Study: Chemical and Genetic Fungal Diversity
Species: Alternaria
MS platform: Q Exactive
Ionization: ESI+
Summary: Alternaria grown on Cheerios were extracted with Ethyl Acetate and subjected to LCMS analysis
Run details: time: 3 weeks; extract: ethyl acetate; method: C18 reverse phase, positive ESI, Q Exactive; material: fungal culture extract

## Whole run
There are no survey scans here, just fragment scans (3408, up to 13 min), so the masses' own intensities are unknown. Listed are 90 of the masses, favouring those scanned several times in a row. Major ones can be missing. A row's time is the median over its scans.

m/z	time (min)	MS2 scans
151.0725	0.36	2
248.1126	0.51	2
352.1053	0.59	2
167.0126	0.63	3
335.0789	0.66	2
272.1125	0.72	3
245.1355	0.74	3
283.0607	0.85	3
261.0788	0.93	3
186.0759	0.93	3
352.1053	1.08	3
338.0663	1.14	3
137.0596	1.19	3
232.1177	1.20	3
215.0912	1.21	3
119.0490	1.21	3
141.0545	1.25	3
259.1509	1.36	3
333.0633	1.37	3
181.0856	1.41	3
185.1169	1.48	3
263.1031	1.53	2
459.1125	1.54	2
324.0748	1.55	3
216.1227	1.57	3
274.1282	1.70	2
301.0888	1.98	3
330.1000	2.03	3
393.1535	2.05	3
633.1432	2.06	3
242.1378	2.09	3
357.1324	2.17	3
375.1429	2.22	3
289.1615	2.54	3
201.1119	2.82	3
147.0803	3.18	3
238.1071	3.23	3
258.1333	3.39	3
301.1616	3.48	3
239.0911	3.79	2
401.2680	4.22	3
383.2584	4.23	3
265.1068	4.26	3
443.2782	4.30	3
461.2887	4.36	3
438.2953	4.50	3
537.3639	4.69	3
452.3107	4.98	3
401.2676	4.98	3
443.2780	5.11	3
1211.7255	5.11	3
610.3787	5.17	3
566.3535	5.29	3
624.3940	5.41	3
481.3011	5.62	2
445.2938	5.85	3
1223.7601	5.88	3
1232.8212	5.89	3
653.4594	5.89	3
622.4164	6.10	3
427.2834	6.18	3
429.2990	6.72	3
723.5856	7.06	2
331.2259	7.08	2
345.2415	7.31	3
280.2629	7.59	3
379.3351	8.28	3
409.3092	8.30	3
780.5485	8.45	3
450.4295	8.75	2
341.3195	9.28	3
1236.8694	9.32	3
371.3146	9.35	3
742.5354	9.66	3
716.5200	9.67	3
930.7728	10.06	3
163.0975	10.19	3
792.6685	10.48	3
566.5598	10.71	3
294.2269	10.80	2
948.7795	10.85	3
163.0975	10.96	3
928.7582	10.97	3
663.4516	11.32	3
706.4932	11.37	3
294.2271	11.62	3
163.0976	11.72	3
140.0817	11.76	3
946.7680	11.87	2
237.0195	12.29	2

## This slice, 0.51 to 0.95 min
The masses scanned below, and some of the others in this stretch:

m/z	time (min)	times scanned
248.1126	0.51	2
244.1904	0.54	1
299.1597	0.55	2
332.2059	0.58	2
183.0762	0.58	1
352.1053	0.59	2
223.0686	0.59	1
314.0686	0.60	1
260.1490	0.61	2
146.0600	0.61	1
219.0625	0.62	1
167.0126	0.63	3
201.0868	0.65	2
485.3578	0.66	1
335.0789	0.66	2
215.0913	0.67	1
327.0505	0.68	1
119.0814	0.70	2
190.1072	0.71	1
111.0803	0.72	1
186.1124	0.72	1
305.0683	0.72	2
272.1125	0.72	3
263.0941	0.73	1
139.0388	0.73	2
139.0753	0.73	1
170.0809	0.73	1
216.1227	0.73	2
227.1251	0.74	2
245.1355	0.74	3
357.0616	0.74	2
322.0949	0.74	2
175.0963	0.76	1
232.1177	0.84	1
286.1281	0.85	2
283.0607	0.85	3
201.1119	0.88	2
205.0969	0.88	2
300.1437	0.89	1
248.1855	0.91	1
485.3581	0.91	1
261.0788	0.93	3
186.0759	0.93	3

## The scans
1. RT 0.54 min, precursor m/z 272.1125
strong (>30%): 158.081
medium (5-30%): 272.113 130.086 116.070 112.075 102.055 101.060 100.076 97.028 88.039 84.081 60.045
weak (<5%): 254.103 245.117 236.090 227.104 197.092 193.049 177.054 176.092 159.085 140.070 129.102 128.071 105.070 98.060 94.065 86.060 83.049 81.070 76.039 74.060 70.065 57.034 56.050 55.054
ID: Best ion formula, uncertain: C12H18NO6+. Class: Carboxylic acids and derivatives.
Peak formulas, by exact mass: 272.113 = C12H18NO6+ (precursor); 158.081 = C7H12NO3+; 130.086 = C6H12NO2+; 116.070 = C5H10NO2+; 112.075 = C6H10NO+; 102.055 = C4H8NO2+; 101.060 = C5H9O2+; 100.076 = C5H10NO+; 97.028 = C5H5O2+; 88.039 = C3H6NO2+; 84.081 = C5H10N+; 81.070 = C6H9+; 60.045 = C2H6NO+

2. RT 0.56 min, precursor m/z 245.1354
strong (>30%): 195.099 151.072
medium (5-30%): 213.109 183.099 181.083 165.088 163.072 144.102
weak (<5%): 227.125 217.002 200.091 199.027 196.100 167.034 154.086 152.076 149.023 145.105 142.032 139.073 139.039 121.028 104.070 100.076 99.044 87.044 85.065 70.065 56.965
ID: Best ion formula, uncertain: C8H17N6O3+. A better scan would help confirm this.
Candidates for C8H16N6O3 [M+H]+, with the chance of each: COCNc1nc(NCO)nc(NCOC)n1: 0.25; COCN(COC)c1nc(N)nc(NCO)n1: 0.11; other: 0.64
Peak formulas, by exact mass: 213.109 = C7H13N6O2+; 195.099 = C7H11N6O+; 183.099 = C6H11N6O+; 181.083 = C6H9N6O+; 165.088 = C6H9N6+; 163.072 = C6H7N6+; 104.070 = C4H10NO2+; 87.044 = C4H7O2+

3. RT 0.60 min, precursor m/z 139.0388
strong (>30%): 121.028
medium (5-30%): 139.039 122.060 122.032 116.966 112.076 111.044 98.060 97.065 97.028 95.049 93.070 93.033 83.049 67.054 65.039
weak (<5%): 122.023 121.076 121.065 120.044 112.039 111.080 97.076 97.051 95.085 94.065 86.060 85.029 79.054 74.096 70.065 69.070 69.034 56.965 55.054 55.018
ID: Ion formula C7H7O3+; adduct and structure open.
Peak formulas, by exact mass: 139.039 = C7H7O3+ (precursor); 121.028 = C7H5O2+; 111.044 = C6H7O2+; 97.028 = C5H5O2+; 95.049 = C6H7O+; 93.033 = C6H5O+; 83.049 = C5H7O+; 67.054 = C5H7+; 65.039 = C5H5+

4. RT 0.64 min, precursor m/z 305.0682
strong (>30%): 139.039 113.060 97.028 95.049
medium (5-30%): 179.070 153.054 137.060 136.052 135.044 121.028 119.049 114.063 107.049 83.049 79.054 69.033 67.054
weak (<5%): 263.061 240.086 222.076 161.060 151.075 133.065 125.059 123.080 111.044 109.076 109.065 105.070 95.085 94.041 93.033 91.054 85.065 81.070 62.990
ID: Likely formula C12H16O7S ([M+H]+, ion C12H17O7S+). Another ion of the same compound would help confirm this.
Peak formulas, by exact mass: 179.070 = C10H11O3+; 153.054 = C8H9O3+; 151.075 = C9H11O2+; 139.039 = C7H7O3+; 137.060 = C8H9O2+; 135.044 = C8H7O2+; 133.065 = C9H9O+; 121.028 = C7H5O2+; 119.049 = C8H7O+; 113.060 = C6H9O2+; 111.044 = C6H7O2+; 107.049 = C7H7O+; 97.028 = C5H5O2+; 95.049 = C6H7O+; 83.049 = C5H7O+; 79.054 = C6H7+; 69.033 = C4H5O+; 67.054 = C5H7+; 62.990 = CH3OS+

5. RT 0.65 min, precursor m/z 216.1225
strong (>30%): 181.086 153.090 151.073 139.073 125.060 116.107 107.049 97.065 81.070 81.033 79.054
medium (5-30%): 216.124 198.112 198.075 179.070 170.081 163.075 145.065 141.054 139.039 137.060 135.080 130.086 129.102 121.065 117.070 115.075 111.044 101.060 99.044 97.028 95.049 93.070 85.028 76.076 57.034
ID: Ion formula C10H18NO4+; adduct and structure open.
Peak formulas, by exact mass: 216.124 = C10H18NO4+ (precursor); 198.112 = C10H16NO3+; 181.086 = C10H13O3+; 170.081 = C8H12NO3+; 163.075 = C10H11O2+; 153.090 = C9H13O2+; 145.065 = C10H9O+; 141.054 = C7H9O3+; 139.039 = C7H7O3+; 137.060 = C8H9O2+; 135.080 = C9H11O+; 125.060 = C7H9O2+; 121.065 = C8H9O+; 117.070 = C9H9+; 115.075 = C6H11O2+; 111.044 = C6H7O2+; 107.049 = C7H7O+; 101.060 = C5H9O2+; 99.044 = C5H7O2+; 97.065 = C6H9O+; 97.028 = C5H5O2+; 95.049 = C6H7O+; 93.070 = C7H9+; 85.028 = C4H5O2+; 81.070 = C6H9+; 81.033 = C5H5O+; 79.054 = C6H7+; 57.034 = C3H5O+

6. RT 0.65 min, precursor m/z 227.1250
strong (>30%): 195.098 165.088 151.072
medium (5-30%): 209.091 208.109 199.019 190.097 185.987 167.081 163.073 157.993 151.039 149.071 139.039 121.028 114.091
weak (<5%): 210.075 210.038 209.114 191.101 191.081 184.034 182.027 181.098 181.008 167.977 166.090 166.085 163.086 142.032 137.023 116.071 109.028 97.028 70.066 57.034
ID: Best ion formula, uncertain: C10H20NaO4+. Another ion of the same compound would help confirm this.
Peak formulas, by exact mass: 195.098 = C9H16NaO3+; 165.088 = C8H14NaO2+; 151.072 = C7H12NaO2+

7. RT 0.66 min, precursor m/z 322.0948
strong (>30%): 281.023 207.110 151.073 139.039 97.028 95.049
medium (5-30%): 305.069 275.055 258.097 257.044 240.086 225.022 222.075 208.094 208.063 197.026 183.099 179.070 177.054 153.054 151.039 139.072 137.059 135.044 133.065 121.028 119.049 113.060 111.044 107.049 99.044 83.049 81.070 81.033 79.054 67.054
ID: Comes out with scan 4, and together they fit one molecule, C12H16O7S, as [M+H]+ there and [M+NH4]+ here. That would make the ion C12H20NO7S+.
Peak formulas, by exact mass: 305.069 = C12H17O7S+; 258.097 = C11H16NO6+; 240.086 = C11H14NO5+; 222.075 = C11H12NO4+; 208.063 = C7H14NO4S+; 197.026 = C9H9O3S+; 179.070 = C10H11O3+; 177.054 = C10H9O3+; 153.054 = C8H9O3+; 151.039 = C8H7O3+; 139.039 = C7H7O3+; 137.059 = C8H9O2+; 135.044 = C8H7O2+; 133.065 = C9H9O+; 121.028 = C7H5O2+; 119.049 = C8H7O+; 113.060 = C6H9O2+; 111.044 = C6H7O2+; 107.049 = C7H7O+; 99.044 = C5H7O2+; 97.028 = C5H5O2+; 95.049 = C6H7O+; 83.049 = C5H7O+; 81.070 = C6H9+; 81.033 = C5H5O+; 79.054 = C6H7+; 67.054 = C5H7+

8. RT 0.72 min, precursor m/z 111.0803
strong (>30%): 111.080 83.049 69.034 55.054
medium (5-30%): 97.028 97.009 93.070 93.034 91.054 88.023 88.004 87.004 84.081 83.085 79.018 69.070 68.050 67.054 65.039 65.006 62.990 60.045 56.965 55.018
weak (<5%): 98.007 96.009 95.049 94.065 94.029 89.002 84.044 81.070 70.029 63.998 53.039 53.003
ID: Losses from the precursor: H2O to 93.070, C2H4 to 83.049, C3H6 to 69.034, C4H8 to 55.018. Small ions: 95.049 C6H7O+, 93.070 C7H9+, 83.085 C6H11+, 83.049 C5H7O+, 81.070 C6H9+, 69.070 C5H9+, 69.034 C4H5O+, 68.050 C4H6N+, 67.054 C5H7+, 65.039 C5H5+, 55.054 C4H7+, 55.018 C3H3O+, 53.039 C4H5+.

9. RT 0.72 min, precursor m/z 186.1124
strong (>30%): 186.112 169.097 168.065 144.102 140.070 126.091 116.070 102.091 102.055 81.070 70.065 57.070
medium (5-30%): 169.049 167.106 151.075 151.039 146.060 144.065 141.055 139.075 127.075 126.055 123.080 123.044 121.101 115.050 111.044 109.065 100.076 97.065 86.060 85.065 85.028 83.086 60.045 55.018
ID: Likely formula C9H15NO3 ([M+H]+, ion C9H16NO3+).
Peak formulas, by exact mass: 186.112 = C9H16NO3+ (precursor); 151.075 = C9H11O2+; 144.102 = C7H14NO2+; 144.065 = C6H10NO3+; 141.055 = C7H9O3+; 140.070 = C7H10NO2+; 139.075 = C8H11O2+; 127.075 = C7H11O2+; 126.091 = C7H12NO+; 126.055 = C6H8NO2+; 123.080 = C8H11O+; 123.044 = C7H7O2+; 116.070 = C5H10NO2+; 111.044 = C6H7O2+; 109.065 = C7H9O+; 102.091 = C5H12NO+; 102.055 = C4H8NO2+; 100.076 = C5H10NO+; 97.065 = C6H9O+; 86.060 = C4H8NO+; 85.065 = C5H9O+; 85.028 = C4H5O2+; 83.086 = C6H11+; 81.070 = C6H9+; 70.065 = C4H8N+; 60.045 = C2H6NO+; 57.070 = C4H9+; 55.018 = C3H3O+

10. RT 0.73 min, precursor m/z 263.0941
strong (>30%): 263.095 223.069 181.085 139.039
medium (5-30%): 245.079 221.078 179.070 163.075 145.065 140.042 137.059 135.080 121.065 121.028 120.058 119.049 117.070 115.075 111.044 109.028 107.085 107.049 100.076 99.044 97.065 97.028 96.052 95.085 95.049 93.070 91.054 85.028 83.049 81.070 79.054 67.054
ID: Small ions: 135.080 C9H11O+, 121.065 C8H9O+, 117.070 C9H9+, 115.075 C6H11O2+, 111.044 C6H7O2+, 107.085 C8H11+, 107.049 C7H7O+, 99.044 C5H7O2+, 97.065 C6H9O+, 97.028 C5H5O2+, 95.085 C7H11+, 95.049 C6H7O+, 93.070 C7H9+, 91.054 C7H7+, 85.028 C4H5O2+, 83.049 C5H7O+, 81.070 C6H9+, 79.054 C6H7+, 67.054 C5H7+.

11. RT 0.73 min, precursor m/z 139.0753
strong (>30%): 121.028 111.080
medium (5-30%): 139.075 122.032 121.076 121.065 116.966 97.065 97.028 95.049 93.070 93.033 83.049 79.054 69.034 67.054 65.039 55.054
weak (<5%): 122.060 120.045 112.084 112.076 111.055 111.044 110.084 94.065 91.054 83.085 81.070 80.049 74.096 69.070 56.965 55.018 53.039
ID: Ion formula C8H11O2+; adduct and structure open.

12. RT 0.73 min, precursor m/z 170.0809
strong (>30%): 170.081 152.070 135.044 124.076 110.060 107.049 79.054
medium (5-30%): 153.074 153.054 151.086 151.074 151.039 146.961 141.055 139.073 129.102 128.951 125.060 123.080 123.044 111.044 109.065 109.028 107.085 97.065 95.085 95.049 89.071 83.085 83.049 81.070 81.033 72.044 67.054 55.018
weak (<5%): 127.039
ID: Ion formula C8H12NO3+; adduct and structure open.
Peak formulas, by exact mass: 170.081 = C8H12NO3+ (precursor); 153.054 = C8H9O3+; 152.070 = C8H10NO2+; 141.055 = C7H9O3+; 135.044 = C8H7O2+; 127.039 = C6H7O3+; 125.060 = C7H9O2+; 124.076 = C7H10NO+; 123.044 = C7H7O2+; 111.044 = C6H7O2+; 110.060 = C6H8NO+; 109.065 = C7H9O+; 109.028 = C6H5O2+; 107.049 = C7H7O+; 97.065 = C6H9O+; 95.085 = C7H11+; 95.049 = C6H7O+; 83.085 = C6H11+; 83.049 = C5H7O+; 81.070 = C6H9+; 81.033 = C5H5O+; 79.054 = C6H7+; 72.044 = C3H6NO+; 67.054 = C5H7+; 55.018 = C3H3O+

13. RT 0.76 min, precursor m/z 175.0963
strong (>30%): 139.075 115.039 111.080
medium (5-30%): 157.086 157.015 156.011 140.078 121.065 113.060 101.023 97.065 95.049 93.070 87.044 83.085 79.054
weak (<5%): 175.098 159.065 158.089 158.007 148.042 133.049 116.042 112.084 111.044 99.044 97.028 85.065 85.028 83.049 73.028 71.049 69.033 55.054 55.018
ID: Likely formula C8H14O4 ([M+H]+, ion C8H15O4+).
Peak formulas, by exact mass: 175.098 = C8H15O4+ (precursor); 157.086 = C8H13O3+; 139.075 = C8H11O2+; 121.065 = C8H9O+; 115.039 = C5H7O3+; 113.060 = C6H9O2+; 111.080 = C7H11O+; 101.023 = C4H5O3+; 97.065 = C6H9O+; 95.049 = C6H7O+; 93.070 = C7H9+; 87.044 = C4H7O2+; 83.085 = C6H11+; 79.054 = C6H7+

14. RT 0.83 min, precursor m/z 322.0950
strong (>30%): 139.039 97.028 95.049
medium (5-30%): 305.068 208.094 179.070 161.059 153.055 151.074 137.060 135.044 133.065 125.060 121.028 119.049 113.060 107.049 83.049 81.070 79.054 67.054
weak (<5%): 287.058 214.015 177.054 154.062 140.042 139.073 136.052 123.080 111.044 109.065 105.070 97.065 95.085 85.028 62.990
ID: Elutes with scan 4, and together they fit one molecule, C12H16O7S, as [M+H]+ there and [M+NH4]+ here. The ion is then C12H20NO7S+.
Peak formulas, by exact mass: 305.068 = C12H17O7S+; 179.070 = C10H11O3+; 177.054 = C10H9O3+; 161.059 = C10H9O2+; 153.055 = C8H9O3+; 139.039 = C7H7O3+; 137.060 = C8H9O2+; 135.044 = C8H7O2+; 133.065 = C9H9O+; 125.060 = C7H9O2+; 121.028 = C7H5O2+; 119.049 = C8H7O+; 113.060 = C6H9O2+; 111.044 = C6H7O2+; 107.049 = C7H7O+; 105.070 = C8H9+; 97.028 = C5H5O2+; 95.085 = C7H11+; 95.049 = C6H7O+; 83.049 = C5H7O+; 81.070 = C6H9+; 79.054 = C6H7+; 67.054 = C5H7+

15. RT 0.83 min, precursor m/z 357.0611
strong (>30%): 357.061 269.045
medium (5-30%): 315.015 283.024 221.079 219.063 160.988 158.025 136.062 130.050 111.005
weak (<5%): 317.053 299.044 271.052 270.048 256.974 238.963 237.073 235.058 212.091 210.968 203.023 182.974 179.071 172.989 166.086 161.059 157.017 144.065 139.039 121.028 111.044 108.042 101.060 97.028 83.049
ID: Losses from the precursor: C3H6 to 315.015. Small ions: 166.086 C9H12NO2+, 139.039 C7H7O3+, 136.062 C5H6N5+, 130.050 C5H8NO3+, 101.060 C5H9O2+, 83.049 C5H7O+.

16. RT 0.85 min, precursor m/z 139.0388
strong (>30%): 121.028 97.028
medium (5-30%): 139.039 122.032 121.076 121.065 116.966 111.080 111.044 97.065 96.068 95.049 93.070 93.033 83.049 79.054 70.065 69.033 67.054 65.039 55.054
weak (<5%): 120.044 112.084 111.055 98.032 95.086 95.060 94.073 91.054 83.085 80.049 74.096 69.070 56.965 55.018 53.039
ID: Likely formula C7H6O3 ([M+H]+, ion C7H7O3+).
Candidates for C7H6O3 [M+H]+, with the chance of each: 3-(furan-2-yl)prop-2-enoic acid, O=C(O)C=Cc1ccco1: 0.13; 5-(2-oxopropylidene)furan-2-one, CC(=O)C=C1C=CC(=O)O1: 0.05; other: 0.82
Peak formulas, by exact mass: 139.039 = C7H7O3+ (precursor); 121.028 = C7H5O2+; 111.044 = C6H7O2+; 97.028 = C5H5O2+; 95.049 = C6H7O+; 93.033 = C6H5O+; 83.049 = C5H7O+; 69.033 = C4H5O+; 67.054 = C5H7+; 65.039 = C5H5+; 55.054 = C4H7+; 55.018 = C3H3O+

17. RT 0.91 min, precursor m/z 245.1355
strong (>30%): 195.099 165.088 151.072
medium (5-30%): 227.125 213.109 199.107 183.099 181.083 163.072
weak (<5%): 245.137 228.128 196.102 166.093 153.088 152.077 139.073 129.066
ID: Likely formula C8H16N6O3 ([M+H]+, ion C8H17N6O3+).
Peak formulas, by exact mass: 245.137 = C8H17N6O3+ (precursor); 227.125 = C8H15N6O2+; 213.109 = C7H13N6O2+; 195.099 = C7H11N6O+; 183.099 = C6H11N6O+; 181.083 = C6H9N6O+; 165.088 = C6H9N6+; 163.072 = C6H7N6+

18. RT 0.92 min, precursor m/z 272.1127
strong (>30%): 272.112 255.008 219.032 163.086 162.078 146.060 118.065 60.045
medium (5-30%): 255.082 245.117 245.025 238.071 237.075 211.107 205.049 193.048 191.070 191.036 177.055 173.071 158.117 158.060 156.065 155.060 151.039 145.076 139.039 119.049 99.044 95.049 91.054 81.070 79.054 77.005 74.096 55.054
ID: Best ion formula, uncertain: C12H18NO6+. A better scan would help confirm this.
Peak formulas, by exact mass: 272.112 = C12H18NO6+ (precursor); 238.071 = C11H12NO5+; 237.075 = C12H13O5+; 205.049 = C11H9O4+; 191.070 = C11H11O3+; 177.055 = C10H9O3+; 158.117 = C8H16NO2+; 158.060 = C10H8NO+; 156.065 = C7H10NO3+; 151.039 = C8H7O3+; 139.039 = C7H7O3+; 119.049 = C8H7O+; 99.044 = C5H7O2+; 95.049 = C6H7O+; 91.054 = C7H7+; 81.070 = C6H9+; 79.054 = C6H7+; 55.054 = C4H7+

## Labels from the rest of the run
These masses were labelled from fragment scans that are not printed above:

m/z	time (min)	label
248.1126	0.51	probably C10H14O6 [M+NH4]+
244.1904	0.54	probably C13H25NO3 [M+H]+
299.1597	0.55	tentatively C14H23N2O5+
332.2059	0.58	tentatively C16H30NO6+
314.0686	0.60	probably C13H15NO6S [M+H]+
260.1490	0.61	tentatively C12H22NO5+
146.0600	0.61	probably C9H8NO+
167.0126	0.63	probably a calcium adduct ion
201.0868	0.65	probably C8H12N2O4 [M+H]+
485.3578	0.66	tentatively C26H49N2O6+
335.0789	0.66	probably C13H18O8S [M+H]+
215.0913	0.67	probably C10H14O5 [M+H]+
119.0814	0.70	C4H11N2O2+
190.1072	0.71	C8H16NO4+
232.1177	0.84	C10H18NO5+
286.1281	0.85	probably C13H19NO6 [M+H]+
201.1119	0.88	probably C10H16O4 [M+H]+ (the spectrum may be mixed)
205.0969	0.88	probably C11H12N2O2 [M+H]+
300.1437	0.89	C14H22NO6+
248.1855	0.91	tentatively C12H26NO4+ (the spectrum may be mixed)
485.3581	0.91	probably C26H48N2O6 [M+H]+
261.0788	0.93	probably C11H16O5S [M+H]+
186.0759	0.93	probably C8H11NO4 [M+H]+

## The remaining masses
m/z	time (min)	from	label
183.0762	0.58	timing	probably [M+H-H2O]+ of the molecule that gives 201.0868 (C8H12N2O4)
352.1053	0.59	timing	probably [M+NH4]+ of the molecule that gives 335.0789 (C13H18O8S)
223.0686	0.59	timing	probably [M+Na]+ of the molecule that gives 201.0868 (C8H12N2O4)
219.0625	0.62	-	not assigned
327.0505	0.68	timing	probably [M+Na]+ of the molecule that gives 305.0683 (C12H16O7S)
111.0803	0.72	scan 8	not assigned
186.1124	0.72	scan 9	probably C9H15NO3 [M+H]+
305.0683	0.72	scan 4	probably C12H16O7S [M+H]+
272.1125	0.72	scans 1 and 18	tentatively C12H18NO6+
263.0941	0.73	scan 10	not assigned
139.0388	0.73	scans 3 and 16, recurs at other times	probably C7H6O3 [M+H]+ (perhaps background, or a peak's tail)
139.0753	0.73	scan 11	probably C8H11O2+
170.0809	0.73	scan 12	C8H12NO3+
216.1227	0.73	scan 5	C10H18NO4+
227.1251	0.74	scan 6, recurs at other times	tentatively C10H20NaO4+ (perhaps background, or a peak's tail)
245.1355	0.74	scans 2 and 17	probably C8H16N6O3 [M+H]+
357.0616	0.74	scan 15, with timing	probably [M+Na]+ of the molecule that gives 335.0789 (C13H18O8S)
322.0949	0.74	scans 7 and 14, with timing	probably [M+NH4]+ of the molecule that gives 305.0683 (C12H16O7S)
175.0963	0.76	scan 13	probably C8H14O4 [M+H]+
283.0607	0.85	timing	probably [M+Na]+ of the molecule that gives 261.0788 (C11H16O5S)

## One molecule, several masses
- At 0.65 min, 3 masses probably come from one molecule, C8H12N2O4: 201.0868 [M+H]+, 223.0686 [M+Na]+ and 183.0762 [M+H-H2O]+.
- At 0.66 min, 3 masses probably come from one molecule, C13H18O8S: 335.0789 [M+H]+, 357.0616 [M+Na]+ and 352.1053 [M+NH4]+.
- At 0.72 min, 3 masses probably come from one molecule, C12H16O7S: 305.0683 [M+H]+, 327.0505 [M+Na]+ and 322.0949 [M+NH4]+.
- At 0.93 min, 2 masses probably come from one molecule, C11H16O5S: 261.0788 [M+H]+ and 283.0607 [M+Na]+.